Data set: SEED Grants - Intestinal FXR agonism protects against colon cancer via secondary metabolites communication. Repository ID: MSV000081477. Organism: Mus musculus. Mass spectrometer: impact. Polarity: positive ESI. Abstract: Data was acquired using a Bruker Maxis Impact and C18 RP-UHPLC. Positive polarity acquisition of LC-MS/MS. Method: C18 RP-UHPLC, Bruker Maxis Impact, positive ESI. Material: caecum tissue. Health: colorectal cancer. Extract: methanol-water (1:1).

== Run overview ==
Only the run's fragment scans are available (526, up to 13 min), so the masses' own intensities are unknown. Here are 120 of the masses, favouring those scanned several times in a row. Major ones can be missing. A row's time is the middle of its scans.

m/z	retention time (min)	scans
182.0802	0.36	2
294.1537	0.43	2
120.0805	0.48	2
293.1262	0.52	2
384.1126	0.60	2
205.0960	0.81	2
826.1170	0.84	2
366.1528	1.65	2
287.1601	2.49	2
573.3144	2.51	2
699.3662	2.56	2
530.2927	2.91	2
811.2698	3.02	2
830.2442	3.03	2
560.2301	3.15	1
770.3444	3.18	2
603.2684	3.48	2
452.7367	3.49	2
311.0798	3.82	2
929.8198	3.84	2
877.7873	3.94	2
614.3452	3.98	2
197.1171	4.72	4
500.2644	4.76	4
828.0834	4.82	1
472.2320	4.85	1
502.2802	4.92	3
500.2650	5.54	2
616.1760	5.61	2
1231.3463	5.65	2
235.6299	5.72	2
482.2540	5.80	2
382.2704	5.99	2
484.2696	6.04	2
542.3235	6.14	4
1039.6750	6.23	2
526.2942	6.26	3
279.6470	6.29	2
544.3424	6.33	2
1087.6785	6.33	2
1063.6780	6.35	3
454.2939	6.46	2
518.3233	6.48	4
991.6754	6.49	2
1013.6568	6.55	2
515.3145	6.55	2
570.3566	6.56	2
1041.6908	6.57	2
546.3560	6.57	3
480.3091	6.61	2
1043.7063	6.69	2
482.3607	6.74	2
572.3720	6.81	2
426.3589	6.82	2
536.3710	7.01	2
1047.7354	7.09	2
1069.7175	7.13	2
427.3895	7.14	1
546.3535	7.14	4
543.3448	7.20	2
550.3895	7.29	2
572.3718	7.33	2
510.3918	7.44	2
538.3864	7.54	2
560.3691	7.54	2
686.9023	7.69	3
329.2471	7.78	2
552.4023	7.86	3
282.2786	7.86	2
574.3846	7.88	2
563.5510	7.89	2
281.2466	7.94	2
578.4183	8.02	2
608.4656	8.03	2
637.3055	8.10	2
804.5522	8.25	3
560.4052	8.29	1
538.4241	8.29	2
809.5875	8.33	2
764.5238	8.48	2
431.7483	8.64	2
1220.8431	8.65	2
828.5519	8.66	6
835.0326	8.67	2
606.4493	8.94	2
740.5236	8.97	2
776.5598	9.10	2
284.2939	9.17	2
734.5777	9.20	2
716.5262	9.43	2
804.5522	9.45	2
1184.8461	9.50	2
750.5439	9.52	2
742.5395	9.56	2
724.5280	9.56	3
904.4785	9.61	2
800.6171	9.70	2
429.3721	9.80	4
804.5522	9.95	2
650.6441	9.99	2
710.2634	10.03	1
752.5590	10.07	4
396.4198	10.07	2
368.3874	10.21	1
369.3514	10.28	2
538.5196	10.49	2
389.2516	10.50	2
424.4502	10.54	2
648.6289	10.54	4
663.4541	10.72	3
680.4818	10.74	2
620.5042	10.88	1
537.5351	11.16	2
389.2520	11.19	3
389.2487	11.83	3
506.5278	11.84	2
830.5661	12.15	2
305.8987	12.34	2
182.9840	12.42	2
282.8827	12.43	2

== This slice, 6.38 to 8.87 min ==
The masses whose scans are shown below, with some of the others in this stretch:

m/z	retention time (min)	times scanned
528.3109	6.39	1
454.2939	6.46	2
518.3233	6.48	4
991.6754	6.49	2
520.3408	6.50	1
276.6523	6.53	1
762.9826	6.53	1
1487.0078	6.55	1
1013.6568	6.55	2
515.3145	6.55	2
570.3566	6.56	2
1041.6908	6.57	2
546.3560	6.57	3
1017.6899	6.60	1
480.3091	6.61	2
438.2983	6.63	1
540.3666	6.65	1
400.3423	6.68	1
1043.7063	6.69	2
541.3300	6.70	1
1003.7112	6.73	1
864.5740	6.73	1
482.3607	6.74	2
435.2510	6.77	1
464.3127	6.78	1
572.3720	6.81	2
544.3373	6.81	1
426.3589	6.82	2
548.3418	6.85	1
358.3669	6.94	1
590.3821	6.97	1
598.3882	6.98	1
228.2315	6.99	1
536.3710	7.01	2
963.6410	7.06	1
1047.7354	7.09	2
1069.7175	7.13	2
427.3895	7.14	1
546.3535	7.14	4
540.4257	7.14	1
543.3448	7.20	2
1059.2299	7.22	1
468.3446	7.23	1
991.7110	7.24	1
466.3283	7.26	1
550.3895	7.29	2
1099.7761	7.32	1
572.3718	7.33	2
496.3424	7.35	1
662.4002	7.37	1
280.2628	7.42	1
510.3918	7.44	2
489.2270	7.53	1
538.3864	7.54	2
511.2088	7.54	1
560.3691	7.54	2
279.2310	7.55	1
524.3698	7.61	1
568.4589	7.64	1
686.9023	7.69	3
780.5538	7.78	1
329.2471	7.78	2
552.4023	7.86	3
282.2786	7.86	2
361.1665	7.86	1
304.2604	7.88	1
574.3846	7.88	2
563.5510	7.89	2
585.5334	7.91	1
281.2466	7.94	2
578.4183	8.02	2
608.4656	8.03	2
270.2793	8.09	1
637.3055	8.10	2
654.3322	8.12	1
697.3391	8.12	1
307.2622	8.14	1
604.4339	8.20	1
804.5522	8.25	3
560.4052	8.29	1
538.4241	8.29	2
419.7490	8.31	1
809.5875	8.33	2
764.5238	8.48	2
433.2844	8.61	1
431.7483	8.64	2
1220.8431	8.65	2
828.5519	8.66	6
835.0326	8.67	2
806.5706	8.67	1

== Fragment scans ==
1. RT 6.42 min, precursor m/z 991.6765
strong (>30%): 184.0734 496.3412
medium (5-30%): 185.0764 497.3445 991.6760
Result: Composition C48H101N2O14P2+; not identified further. Class: Glycerophospholipids.

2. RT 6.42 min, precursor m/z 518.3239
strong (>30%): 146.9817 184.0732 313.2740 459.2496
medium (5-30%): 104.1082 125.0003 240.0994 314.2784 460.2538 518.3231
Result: Composition C24H50NNaO7P+; not identified further. Class: Glycerophospholipids.
Peak formulas, by exact mass: 518.3231 precursor; 459.2496 C21H41NaO7P+; 313.2740 C19H37O3+; 146.9817 C2H5NaO4P+; 104.1082 C5H14NO+

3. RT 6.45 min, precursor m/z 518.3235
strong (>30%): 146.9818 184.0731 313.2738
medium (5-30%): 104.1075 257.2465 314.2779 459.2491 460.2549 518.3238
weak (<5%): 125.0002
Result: Composition C24H50NNaO7P+; not identified further.
Peak formulas, by exact mass: 518.3238 precursor; 459.2491 C21H41NaO7P+; 313.2738 C19H37O3+; 257.2465 C16H33O2+; 146.9818 C2H5NaO4P+; 104.1075 C5H14NO+

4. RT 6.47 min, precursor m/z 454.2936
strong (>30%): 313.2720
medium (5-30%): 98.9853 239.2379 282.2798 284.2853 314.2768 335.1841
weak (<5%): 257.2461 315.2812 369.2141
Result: Fragments are those of a lysophosphatidylethanolamine. Mass fits LPE 16:0, C21H44NO7P, as [M+H]+.
Peak formulas, by exact mass: 313.2720 C19H37O3+; 282.2798 C18H36NO+; 257.2461 C16H33O2+; 239.2379 C16H31O+; 98.9853 H4O4P+

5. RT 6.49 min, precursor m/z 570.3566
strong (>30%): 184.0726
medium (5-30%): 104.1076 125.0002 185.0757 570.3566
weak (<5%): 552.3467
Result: lysophosphatidylcholine; LPC 22:5; C30H52NO7P; [M+H]+. The chain is known only by its carbons and double bonds.
Peak formulas, by exact mass: 570.3566 precursor; 125.0002 C2H6O4P+; 104.1076 C5H14NO+

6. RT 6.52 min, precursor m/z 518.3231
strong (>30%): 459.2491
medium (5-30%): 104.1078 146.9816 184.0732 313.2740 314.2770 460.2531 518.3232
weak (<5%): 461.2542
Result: [M+Na]+ of C24H50NO7P. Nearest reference: LPC 16:0; the fit is partial. Branching and the place of the chain on the backbone are not determined.
Peak formulas, by exact mass: 518.3232 precursor; 459.2491 C21H41NaO7P+; 313.2740 C19H37O3+; 146.9816 C2H5NaO4P+; 104.1078 C5H14NO+

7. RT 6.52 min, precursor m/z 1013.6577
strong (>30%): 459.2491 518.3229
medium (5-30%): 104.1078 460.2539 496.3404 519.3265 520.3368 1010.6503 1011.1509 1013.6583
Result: Elutes with scan 6, and together they fit one molecule, C24H50NO7P, as [M+Na]+ there and [2M+Na]+ here. So this ion is probably C48H100N2NaO14P2+.
Peak formulas, by exact mass: 1013.6583 precursor; 104.1078 C5H14NO+

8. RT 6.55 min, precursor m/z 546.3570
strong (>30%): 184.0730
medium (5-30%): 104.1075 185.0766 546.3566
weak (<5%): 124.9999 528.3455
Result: Level 3: LPC 20:3 | C28H52NO7P | [M+H]+. Double-bond position and branching are not determined.
Peak formulas, by exact mass: 546.3566 precursor; 528.3455 C28H51NO6P+; 124.9999 C2H6O4P+; 104.1075 C5H14NO+

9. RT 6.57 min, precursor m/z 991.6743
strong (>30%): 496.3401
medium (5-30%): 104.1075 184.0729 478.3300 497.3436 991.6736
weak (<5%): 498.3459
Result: Appears at about the same time as scan 6, and the two masses fit one molecule, C24H50NO7P, as [M+Na]+ there and [2M+H]+ here. So this ion is probably C48H101N2O14P2+.
Peak formulas, by exact mass: 991.6736 precursor; 104.1075 C5H14NO+

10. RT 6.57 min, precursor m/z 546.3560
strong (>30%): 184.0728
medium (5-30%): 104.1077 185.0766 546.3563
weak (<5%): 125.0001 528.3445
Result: [M+H]+ of LPC 20:3, C28H52NO7P (rule-based lipid annotation).
Peak formulas, by exact mass: 546.3563 precursor; 125.0001 C2H6O4P+; 104.1077 C5H14NO+

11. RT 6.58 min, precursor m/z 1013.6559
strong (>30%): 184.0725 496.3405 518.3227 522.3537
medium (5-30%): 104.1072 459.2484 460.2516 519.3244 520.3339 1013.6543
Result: Comes out with scan 6, and the two masses fit one molecule, C24H50NO7P, as [M+Na]+ there and [2M+Na]+ here. That would make the ion C48H100N2NaO14P2+.
Peak formulas, by exact mass: 1013.6543 precursor; 104.1072 C5H14NO+

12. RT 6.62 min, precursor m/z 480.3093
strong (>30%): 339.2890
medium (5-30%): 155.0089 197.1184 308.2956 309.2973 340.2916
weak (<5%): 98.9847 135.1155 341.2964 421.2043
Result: [M+H]+ of LPE 18:1, C23H46NO7P (rule-based lipid annotation). Double-bond position and branching are not determined.
Peak formulas, by exact mass: 339.2890 C21H39O3+; 308.2956 C20H38NO+; 197.1184 C11H17O3+; 155.0089 C3H8O5P+; 135.1155 C10H15+

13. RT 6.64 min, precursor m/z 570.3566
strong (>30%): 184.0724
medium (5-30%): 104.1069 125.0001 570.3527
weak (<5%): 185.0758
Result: lysophosphatidylcholine; LPC 22:5; C30H52NO7P; [M+H]+.
Peak formulas, by exact mass: 570.3527 precursor; 125.0001 C2H6O4P+; 104.1069 C5H14NO+

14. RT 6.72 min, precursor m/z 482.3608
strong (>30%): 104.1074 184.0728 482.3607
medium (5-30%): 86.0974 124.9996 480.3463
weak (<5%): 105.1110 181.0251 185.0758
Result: Lipid LPC O-16:0 (C24H52NO6P, [M+H]+), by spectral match.
Peak formulas, by exact mass: 482.3607 precursor; 124.9996 C2H6O4P+; 104.1074 C5H14NO+; 86.0974 C5H12N+

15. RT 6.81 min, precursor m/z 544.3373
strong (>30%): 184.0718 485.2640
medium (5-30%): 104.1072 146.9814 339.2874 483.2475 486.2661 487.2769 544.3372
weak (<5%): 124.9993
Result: C26H52NNaO7P+; most likely C26H52NO7P as [M+Na]+. No structure assigned. Class: Glycerophospholipids.
Peak formulas, by exact mass: 544.3372 precursor; 487.2769 C23H45NaO7P+; 485.2640 C23H43NaO7P+; 146.9814 C2H5NaO4P+; 104.1072 C5H14NO+

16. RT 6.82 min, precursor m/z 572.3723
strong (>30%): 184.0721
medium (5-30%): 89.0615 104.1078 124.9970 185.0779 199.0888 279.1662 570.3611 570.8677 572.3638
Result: Level 3: LPC 22:4 | C30H54NO7P | [M+H]+. The chain is known only by its carbons and double bonds.
Peak formulas, by exact mass: 104.1078 C5H14NO+

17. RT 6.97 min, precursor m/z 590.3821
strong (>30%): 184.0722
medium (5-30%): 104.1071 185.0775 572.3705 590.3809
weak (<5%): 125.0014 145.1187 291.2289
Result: C30H57NO8P+; most likely C30H56NO8P as [M+H]+. No structure assigned.
Peak formulas, by exact mass: 590.3809 precursor; 572.3705 C30H55NO7P+; 104.1071 C5H14NO+
Chance of each structure for C30H56NO8P [M+H]+: 0.13 CCCCCc1oc(CCCCCCCCCCC(=O)OCC(O)COP(=O)([O-])OCC[N+](C)(C)C)c(C)c1C (in silico); 0.07 CCCCCc1oc(CCCCCCCCCCC(=O)OC(CO)COP(=O)([O-])OCC[N+](C)(C)C)c(C)c1C (in silico); 0.80 not listed

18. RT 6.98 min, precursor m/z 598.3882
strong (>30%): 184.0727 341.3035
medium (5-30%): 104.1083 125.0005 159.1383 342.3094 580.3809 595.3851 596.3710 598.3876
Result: Fragments are those of a lysophosphatidylcholine. Mass fits LPC 24:5, C32H56NO7P, as [M+H]+. The chain is known only by its carbons and double bonds.
Peak formulas, by exact mass: 598.3876 precursor; 341.3035 C21H41O3+; 159.1383 C9H19O2+; 125.0005 C2H6O4P+

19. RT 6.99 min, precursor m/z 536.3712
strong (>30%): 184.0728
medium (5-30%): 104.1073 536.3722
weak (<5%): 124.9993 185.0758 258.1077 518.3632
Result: LPC 19:1, C27H54NO7P, [M+H]+; lysophosphatidylcholine by its class-specific fragments.
Peak formulas, by exact mass: 536.3722 precursor; 518.3632 C27H53NO6P+; 124.9993 C2H6O4P+; 104.1073 C5H14NO+

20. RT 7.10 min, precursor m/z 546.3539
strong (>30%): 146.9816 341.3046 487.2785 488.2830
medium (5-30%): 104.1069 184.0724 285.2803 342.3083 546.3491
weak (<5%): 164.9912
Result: Level 3: C26H54NO7P | [M+Na]+ | LPC 18:0 or isomer. The spectrum gives chain length, not branching or attachment site.
Peak formulas, by exact mass: 546.3491 precursor; 487.2785 C23H45NaO7P+; 341.3046 C21H41O3+; 146.9816 C2H5NaO4P+; 104.1069 C5H14NO+

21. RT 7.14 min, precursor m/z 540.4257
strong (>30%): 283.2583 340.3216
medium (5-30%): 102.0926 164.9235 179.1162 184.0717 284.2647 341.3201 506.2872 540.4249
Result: Composition C31H58NO6+; not identified further.
Peak formulas, by exact mass: 540.4249 precursor; 340.3216 C21H42NO2+

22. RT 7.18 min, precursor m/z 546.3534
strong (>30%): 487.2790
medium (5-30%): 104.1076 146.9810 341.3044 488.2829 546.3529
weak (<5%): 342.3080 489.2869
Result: LPC 18:0, C26H54NO7P, [M+Na]+ (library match). The spectrum gives chain length, not branching or attachment site.
Peak formulas, by exact mass: 546.3529 precursor; 487.2790 C23H45NaO7P+; 341.3044 C21H41O3+; 146.9810 C2H5NaO4P+; 104.1076 C5H14NO+

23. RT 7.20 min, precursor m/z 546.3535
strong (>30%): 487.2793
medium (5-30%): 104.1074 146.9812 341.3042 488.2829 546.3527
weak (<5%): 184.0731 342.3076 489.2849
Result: Lipid LPC 18:0 (C26H54NO7P, [M+Na]+), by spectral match. The spectrum gives chain length, not branching or attachment site.
Peak formulas, by exact mass: 546.3527 precursor; 487.2793 C23H45NaO7P+; 341.3042 C21H41O3+; 146.9812 C2H5NaO4P+; 104.1074 C5H14NO+

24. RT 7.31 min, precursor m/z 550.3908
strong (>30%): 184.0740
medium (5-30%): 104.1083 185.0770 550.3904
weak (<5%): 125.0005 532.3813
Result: Composition C28H57NO7P+; not identified further.
Peak formulas, by exact mass: 550.3904 precursor; 125.0005 C2H6O4P+

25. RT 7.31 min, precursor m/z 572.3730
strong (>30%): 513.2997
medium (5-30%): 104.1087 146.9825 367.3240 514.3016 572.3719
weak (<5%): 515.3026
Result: Composition C28H56NNaO7P+; not identified further.

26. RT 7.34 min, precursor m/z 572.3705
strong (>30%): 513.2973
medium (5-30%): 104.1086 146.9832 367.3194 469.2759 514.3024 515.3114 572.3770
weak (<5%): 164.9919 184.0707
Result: C28H56NNaO7P+; most likely C28H56NO7P as [M+Na]+. No structure assigned.
Peak formulas, by exact mass: 515.3114 C25H49NaO7P+; 513.2973 C25H47NaO7P+; 164.9919 C2H7NaO5P+; 146.9832 C4H4O4P+

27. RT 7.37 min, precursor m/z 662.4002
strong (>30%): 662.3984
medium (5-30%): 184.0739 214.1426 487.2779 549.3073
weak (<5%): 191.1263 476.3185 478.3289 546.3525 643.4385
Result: No confident formula. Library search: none.

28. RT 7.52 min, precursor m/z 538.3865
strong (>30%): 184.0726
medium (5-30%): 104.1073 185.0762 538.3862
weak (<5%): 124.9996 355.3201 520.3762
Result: LPC 19:0, C27H56NO7P, [M+H]+; lysophosphatidylcholine by its class-specific fragments. Branching and the place of the chain on the backbone are not determined.
Peak formulas, by exact mass: 538.3862 precursor; 520.3762 C27H55NO6P+; 124.9996 C2H6O4P+; 104.1073 C5H14NO+

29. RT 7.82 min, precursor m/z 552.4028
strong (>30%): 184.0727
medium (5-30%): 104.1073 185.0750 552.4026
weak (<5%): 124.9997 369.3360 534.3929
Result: Fragments are those of a lysophosphatidylcholine. Mass fits LPC 20:0, C28H58NO7P, as [M+H]+. Branching and the place of the chain on the backbone are not determined.
Peak formulas, by exact mass: 552.4026 precursor; 124.9997 C2H6O4P+; 104.1073 C5H14NO+

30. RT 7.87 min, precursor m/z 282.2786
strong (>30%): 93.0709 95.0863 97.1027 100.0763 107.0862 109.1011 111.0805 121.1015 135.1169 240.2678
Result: Ion formula probably C18H36NO+.
Peak formulas, by exact mass: 240.2678 C16H34N+; 135.1169 C10H15+; 121.1015 C9H13+; 111.0805 C7H11O+; 109.1011 C8H13+; 107.0862 C8H11+; 100.0763 C5H10NO+; 95.0863 C7H11+; 93.0709 C7H9+

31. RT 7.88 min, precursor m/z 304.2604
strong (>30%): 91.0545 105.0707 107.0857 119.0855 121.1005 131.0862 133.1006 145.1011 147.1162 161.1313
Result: Likely the lipid FA 18:1 amide (C18H35NO, [M+Na]+). This ion alone may not settle the call.
Peak formulas, by exact mass: 161.1313 C12H17+; 147.1162 C11H15+; 133.1006 C10H13+; 121.1005 C9H13+; 119.0855 C9H11+; 107.0857 C8H11+; 105.0707 C8H9+; 91.0545 C7H7+

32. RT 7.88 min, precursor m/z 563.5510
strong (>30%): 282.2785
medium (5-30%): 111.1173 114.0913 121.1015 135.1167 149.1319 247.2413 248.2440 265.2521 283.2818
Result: Appears at about the same time as scan 31, and together they fit one molecule, C18H35NO, as [M+Na]+ there and [2M+H]+ here. So this ion is probably C36H71N2O2+.
Peak formulas, by exact mass: 282.2785 C18H36NO+; 265.2521 C18H33O+; 247.2413 C18H31+; 149.1319 C11H17+; 135.1167 C10H15+; 121.1015 C9H13+; 114.0913 C6H12NO+; 111.1173 C8H15+

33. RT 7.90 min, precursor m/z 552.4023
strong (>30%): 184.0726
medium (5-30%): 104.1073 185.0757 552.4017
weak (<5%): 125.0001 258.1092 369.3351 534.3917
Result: Fragments are those of a lysophosphatidylcholine. Mass fits LPC 20:0, C28H58NO7P, as [M+H]+. Branching and the place of the chain on the backbone are not determined.
Peak formulas, by exact mass: 552.4017 precursor; 534.3917 C28H57NO6P+; 104.1073 C5H14NO+

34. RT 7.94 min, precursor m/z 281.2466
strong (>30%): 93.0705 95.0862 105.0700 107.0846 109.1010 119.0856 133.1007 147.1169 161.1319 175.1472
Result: Composition C18H33O2+; not identified further.
Peak formulas, by exact mass: 147.1169 C11H15+; 133.1007 C10H13+; 119.0856 C9H11+; 109.1010 C8H13+; 107.0846 C8H11+; 105.0700 C8H9+; 95.0862 C7H11+; 93.0705 C7H9+

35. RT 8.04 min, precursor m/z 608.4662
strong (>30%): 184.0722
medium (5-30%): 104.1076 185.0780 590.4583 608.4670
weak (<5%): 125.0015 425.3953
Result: Fragments are those of a lysophosphatidylcholine. Mass fits LPC 24:0, C32H66NO7P, as [M+H]+. Branching and the place of the chain on the backbone are not determined.
Peak formulas, by exact mass: 608.4670 precursor; 590.4583 C32H65NO6P+; 425.3953 C27H53O3+; 104.1076 C5H14NO+

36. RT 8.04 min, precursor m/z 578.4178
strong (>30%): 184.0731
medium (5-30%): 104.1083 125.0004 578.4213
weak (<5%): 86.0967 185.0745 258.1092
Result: Fragments are those of a lysophosphatidylcholine. Mass fits LPC 22:1, C30H60NO7P, as [M+H]+. The chain is known only by its carbons and double bonds.
Peak formulas, by exact mass: 578.4213 precursor; 258.1092 C8H21NO6P+; 125.0004 C2H6O4P+

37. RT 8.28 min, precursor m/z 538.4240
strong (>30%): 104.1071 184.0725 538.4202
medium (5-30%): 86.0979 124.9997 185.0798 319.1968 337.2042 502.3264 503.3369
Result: A weak lead: LPC O-20:0, C28H60NO6P, [M+H]+.
Peak formulas, by exact mass: 538.4202 precursor; 124.9997 C2H6O4P+; 104.1071 C5H14NO+

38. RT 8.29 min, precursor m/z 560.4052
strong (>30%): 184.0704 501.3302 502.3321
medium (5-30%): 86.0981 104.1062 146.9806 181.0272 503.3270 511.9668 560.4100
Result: Appears at about the same time as scan 37, and the two masses fit one molecule, C28H60NO6P, as [M+H]+ there and [M+Na]+ here. A weak lead: LPC O-20:0, C28H60NO6P, [M+Na]+.

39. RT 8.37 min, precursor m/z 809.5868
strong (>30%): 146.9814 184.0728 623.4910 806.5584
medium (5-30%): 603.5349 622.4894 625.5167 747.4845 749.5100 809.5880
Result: Ion formula probably C44H84NNaO8P+. What was isolated is the M+1 isotope of that ion.

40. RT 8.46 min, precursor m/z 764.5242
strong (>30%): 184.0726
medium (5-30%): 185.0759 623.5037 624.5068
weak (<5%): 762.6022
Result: Composition C43H75NO8P+; not identified further. Class: Glycerophospholipids.
Peak formulas, by exact mass: 623.5037 C41H67O4+

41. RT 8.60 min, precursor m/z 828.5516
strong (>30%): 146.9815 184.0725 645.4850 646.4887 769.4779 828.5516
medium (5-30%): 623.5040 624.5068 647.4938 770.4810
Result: Composition C46H80NNaO8P+; not identified further.
Peak formulas, by exact mass: 828.5516 precursor; 769.4779 C43H71NaO8P+; 146.9815 C2H5NaO4P+

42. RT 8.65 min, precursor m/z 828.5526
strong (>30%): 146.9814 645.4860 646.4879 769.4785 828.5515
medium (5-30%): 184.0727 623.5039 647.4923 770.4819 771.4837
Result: Composition C46H80NNaO8P+; not identified further. Class: Glycerophospholipids.
Peak formulas, by exact mass: 828.5515 precursor; 769.4785 C43H71NaO8P+; 146.9814 C2H5NaO4P+

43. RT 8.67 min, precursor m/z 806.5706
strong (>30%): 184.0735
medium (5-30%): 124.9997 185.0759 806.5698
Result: [M+H]+ of PC 38:6, C46H80NO8P (rule-based lipid annotation). Only the total of carbons and double bonds is known.
Peak formulas, by exact mass: 806.5698 precursor; 124.9997 C2H6O4P+

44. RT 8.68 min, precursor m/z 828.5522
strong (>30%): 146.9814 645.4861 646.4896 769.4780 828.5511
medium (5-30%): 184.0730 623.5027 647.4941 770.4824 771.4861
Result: Elutes with scan 43, and together they fit one molecule, C46H80NO8P, as [M+H]+ there and [M+Na]+ here. That would make the ion C46H80NNaO8P+.
Peak formulas, by exact mass: 828.5511 precursor; 769.4780 C43H71NaO8P+; 146.9814 C2H5NaO4P+

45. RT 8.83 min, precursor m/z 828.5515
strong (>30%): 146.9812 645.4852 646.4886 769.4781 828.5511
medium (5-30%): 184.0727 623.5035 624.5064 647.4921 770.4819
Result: Elutes with scan 43, and together they fit one molecule, C46H80NO8P, as [M+H]+ there and [M+Na]+ here. That would make the ion C46H80NNaO8P+.
Peak formulas, by exact mass: 828.5511 precursor; 769.4781 C43H71NaO8P+; 146.9812 C2H5NaO4P+

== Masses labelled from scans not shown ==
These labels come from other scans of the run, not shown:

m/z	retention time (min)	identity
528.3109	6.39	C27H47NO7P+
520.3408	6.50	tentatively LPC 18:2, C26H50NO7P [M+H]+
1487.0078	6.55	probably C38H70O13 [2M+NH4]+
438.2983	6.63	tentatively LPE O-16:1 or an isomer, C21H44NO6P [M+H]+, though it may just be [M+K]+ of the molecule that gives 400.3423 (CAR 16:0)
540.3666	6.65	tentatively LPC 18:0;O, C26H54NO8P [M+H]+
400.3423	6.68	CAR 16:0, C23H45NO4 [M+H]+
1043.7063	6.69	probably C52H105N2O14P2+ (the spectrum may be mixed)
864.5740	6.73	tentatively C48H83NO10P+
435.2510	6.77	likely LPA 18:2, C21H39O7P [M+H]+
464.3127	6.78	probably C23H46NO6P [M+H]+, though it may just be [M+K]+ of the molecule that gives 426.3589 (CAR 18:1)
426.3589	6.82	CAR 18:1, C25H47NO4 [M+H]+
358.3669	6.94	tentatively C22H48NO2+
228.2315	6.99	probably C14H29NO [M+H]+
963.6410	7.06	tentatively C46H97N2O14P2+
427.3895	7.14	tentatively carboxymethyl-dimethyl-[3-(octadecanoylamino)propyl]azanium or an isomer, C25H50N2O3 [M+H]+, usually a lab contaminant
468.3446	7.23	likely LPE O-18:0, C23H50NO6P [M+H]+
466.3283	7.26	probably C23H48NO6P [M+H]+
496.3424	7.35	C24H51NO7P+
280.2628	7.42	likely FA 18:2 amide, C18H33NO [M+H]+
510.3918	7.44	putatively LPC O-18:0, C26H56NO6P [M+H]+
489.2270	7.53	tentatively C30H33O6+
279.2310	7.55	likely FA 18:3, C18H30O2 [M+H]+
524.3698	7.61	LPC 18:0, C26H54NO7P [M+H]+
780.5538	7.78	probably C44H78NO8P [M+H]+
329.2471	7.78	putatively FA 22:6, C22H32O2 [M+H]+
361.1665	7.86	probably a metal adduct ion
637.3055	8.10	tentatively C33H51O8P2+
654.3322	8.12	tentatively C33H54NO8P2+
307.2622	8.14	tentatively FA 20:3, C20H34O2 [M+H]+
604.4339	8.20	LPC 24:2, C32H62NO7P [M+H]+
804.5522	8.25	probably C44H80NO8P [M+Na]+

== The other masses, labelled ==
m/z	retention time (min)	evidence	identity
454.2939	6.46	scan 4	LPE 16:0, C21H44NO7P [M+H]+
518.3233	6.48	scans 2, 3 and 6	tentatively LPC 16:0 or an isomer, C24H50NO7P [M+Na]+
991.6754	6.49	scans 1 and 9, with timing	probably [2M+H]+ of the molecule that gives 518.3233 (tentatively LPC 16:0 or an isomer)
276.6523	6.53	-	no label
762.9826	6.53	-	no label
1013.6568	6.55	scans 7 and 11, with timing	probably [2M+Na]+ of the molecule that gives 518.3233 (tentatively LPC 16:0 or an isomer)
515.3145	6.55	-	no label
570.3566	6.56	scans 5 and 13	LPC 22:5, C30H52NO7P [M+H]+
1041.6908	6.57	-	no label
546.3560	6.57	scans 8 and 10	LPC 20:3, C28H52NO7P [M+H]+
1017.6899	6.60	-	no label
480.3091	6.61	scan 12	LPE 18:1, C23H46NO7P [M+H]+
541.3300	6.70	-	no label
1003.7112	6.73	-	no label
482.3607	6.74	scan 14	putatively LPC O-16:0, C24H52NO6P [M+H]+
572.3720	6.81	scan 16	LPC 22:4, C30H54NO7P [M+H]+
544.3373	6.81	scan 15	probably C26H52NO7P [M+Na]+
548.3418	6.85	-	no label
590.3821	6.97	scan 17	probably C30H56NO8P [M+H]+
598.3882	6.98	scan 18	LPC 24:5, C32H56NO7P [M+H]+
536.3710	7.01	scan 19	LPC 19:1, C27H54NO7P [M+H]+
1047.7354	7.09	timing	probably [2M+H]+ of the molecule that gives 546.3535 (putatively LPC 18:0)
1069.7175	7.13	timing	probably [2M+Na]+ of the molecule that gives 546.3535 (putatively LPC 18:0)
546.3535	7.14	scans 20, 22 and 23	putatively LPC 18:0, C26H54NO7P [M+Na]+
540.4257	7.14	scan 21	C31H58NO6+
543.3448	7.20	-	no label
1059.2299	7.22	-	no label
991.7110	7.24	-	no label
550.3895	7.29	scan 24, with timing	probably [M+H]+ of the molecule that gives 572.3718 (C28H56NO7P)
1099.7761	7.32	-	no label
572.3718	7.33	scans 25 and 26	probably C28H56NO7P [M+Na]+
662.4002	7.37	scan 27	no label
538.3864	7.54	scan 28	LPC 19:0, C27H56NO7P [M+H]+
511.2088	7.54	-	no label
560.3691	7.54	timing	probably [M+Na]+ of the molecule that gives 538.3864 (LPC 19:0)
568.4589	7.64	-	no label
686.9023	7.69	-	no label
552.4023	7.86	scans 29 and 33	LPC 20:0, C28H58NO7P [M+H]+
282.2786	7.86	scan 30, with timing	probably [M+H]+ of the molecule that gives 304.2604 (likely FA 18:1 amide), usually a lab contaminant
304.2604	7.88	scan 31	likely FA 18:1 amide, C18H35NO [M+Na]+, usually a lab contaminant
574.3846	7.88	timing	probably [M+Na]+ of the molecule that gives 552.4023 (LPC 20:0)
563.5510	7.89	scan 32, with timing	probably [2M+H]+ of the molecule that gives 304.2604 (likely FA 18:1 amide), usually a lab contaminant
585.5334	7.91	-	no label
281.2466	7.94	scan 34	C18H33O2+
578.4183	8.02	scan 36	LPC 22:1, C30H60NO7P [M+H]+
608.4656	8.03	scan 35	LPC 24:0, C32H66NO7P [M+H]+
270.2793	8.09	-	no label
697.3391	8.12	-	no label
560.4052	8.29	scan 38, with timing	probably [M+Na]+ of the molecule that gives 538.4241 (tentatively LPC O-20:0)
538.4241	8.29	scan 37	tentatively LPC O-20:0, C28H60NO6P [M+H]+
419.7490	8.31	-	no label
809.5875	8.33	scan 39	perhaps an isotope peak of C44H84NNaO8P+
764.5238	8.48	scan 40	C43H75NO8P+
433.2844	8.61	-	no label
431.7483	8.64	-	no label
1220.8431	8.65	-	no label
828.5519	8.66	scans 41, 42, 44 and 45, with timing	probably [M+Na]+ of the molecule that gives 806.5706 (PC 38:6)
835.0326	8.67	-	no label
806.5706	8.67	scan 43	PC 38:6, C46H80NO8P [M+H]+

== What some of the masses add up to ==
- At 6.48 min, 3 masses probably come from one molecule, tentatively LPC 16:0 or an isomer (C24H50NO7P): 518.3233 [M+Na]+, 991.6754 [2M+H]+ and 1013.6568 [2M+Na]+.
- At 7.14 min, 3 masses probably come from one molecule, putatively LPC 18:0 (C26H54NO7P): 546.3535 [M+Na]+, 1047.7354 [2M+H]+ and 1069.7175 [2M+Na]+.
- At 7.33 min, 2 masses probably come from one molecule, C28H56NO7P: 572.3718 [M+Na]+ and 550.3895 [M+H]+.
- At 7.54 min, 2 masses probably come from one molecule, LPC 19:0 (C27H56NO7P): 538.3864 [M+H]+ and 560.3691 [M+Na]+.
- At 7.86 min, 2 masses probably come from one molecule, LPC 20:0 (C28H58NO7P): 552.4023 [M+H]+ and 574.3846 [M+Na]+.
- At 7.88 min, 3 masses probably come from one molecule, likely FA 18:1 amide (C18H35NO), usually a lab contaminant: 304.2604 [M+Na]+, 282.2786 [M+H]+ and 563.5510 [2M+H]+.
- At 8.29 min, 2 masses probably come from one molecule, tentatively LPC O-20:0 (C28H60NO6P): 538.4241 [M+H]+ and 560.4052 [M+Na]+.
- At 8.67 min, 2 masses probably come from one molecule, PC 38:6 (C46H80NO8P): 806.5706 [M+H]+ and 828.5519 [M+Na]+.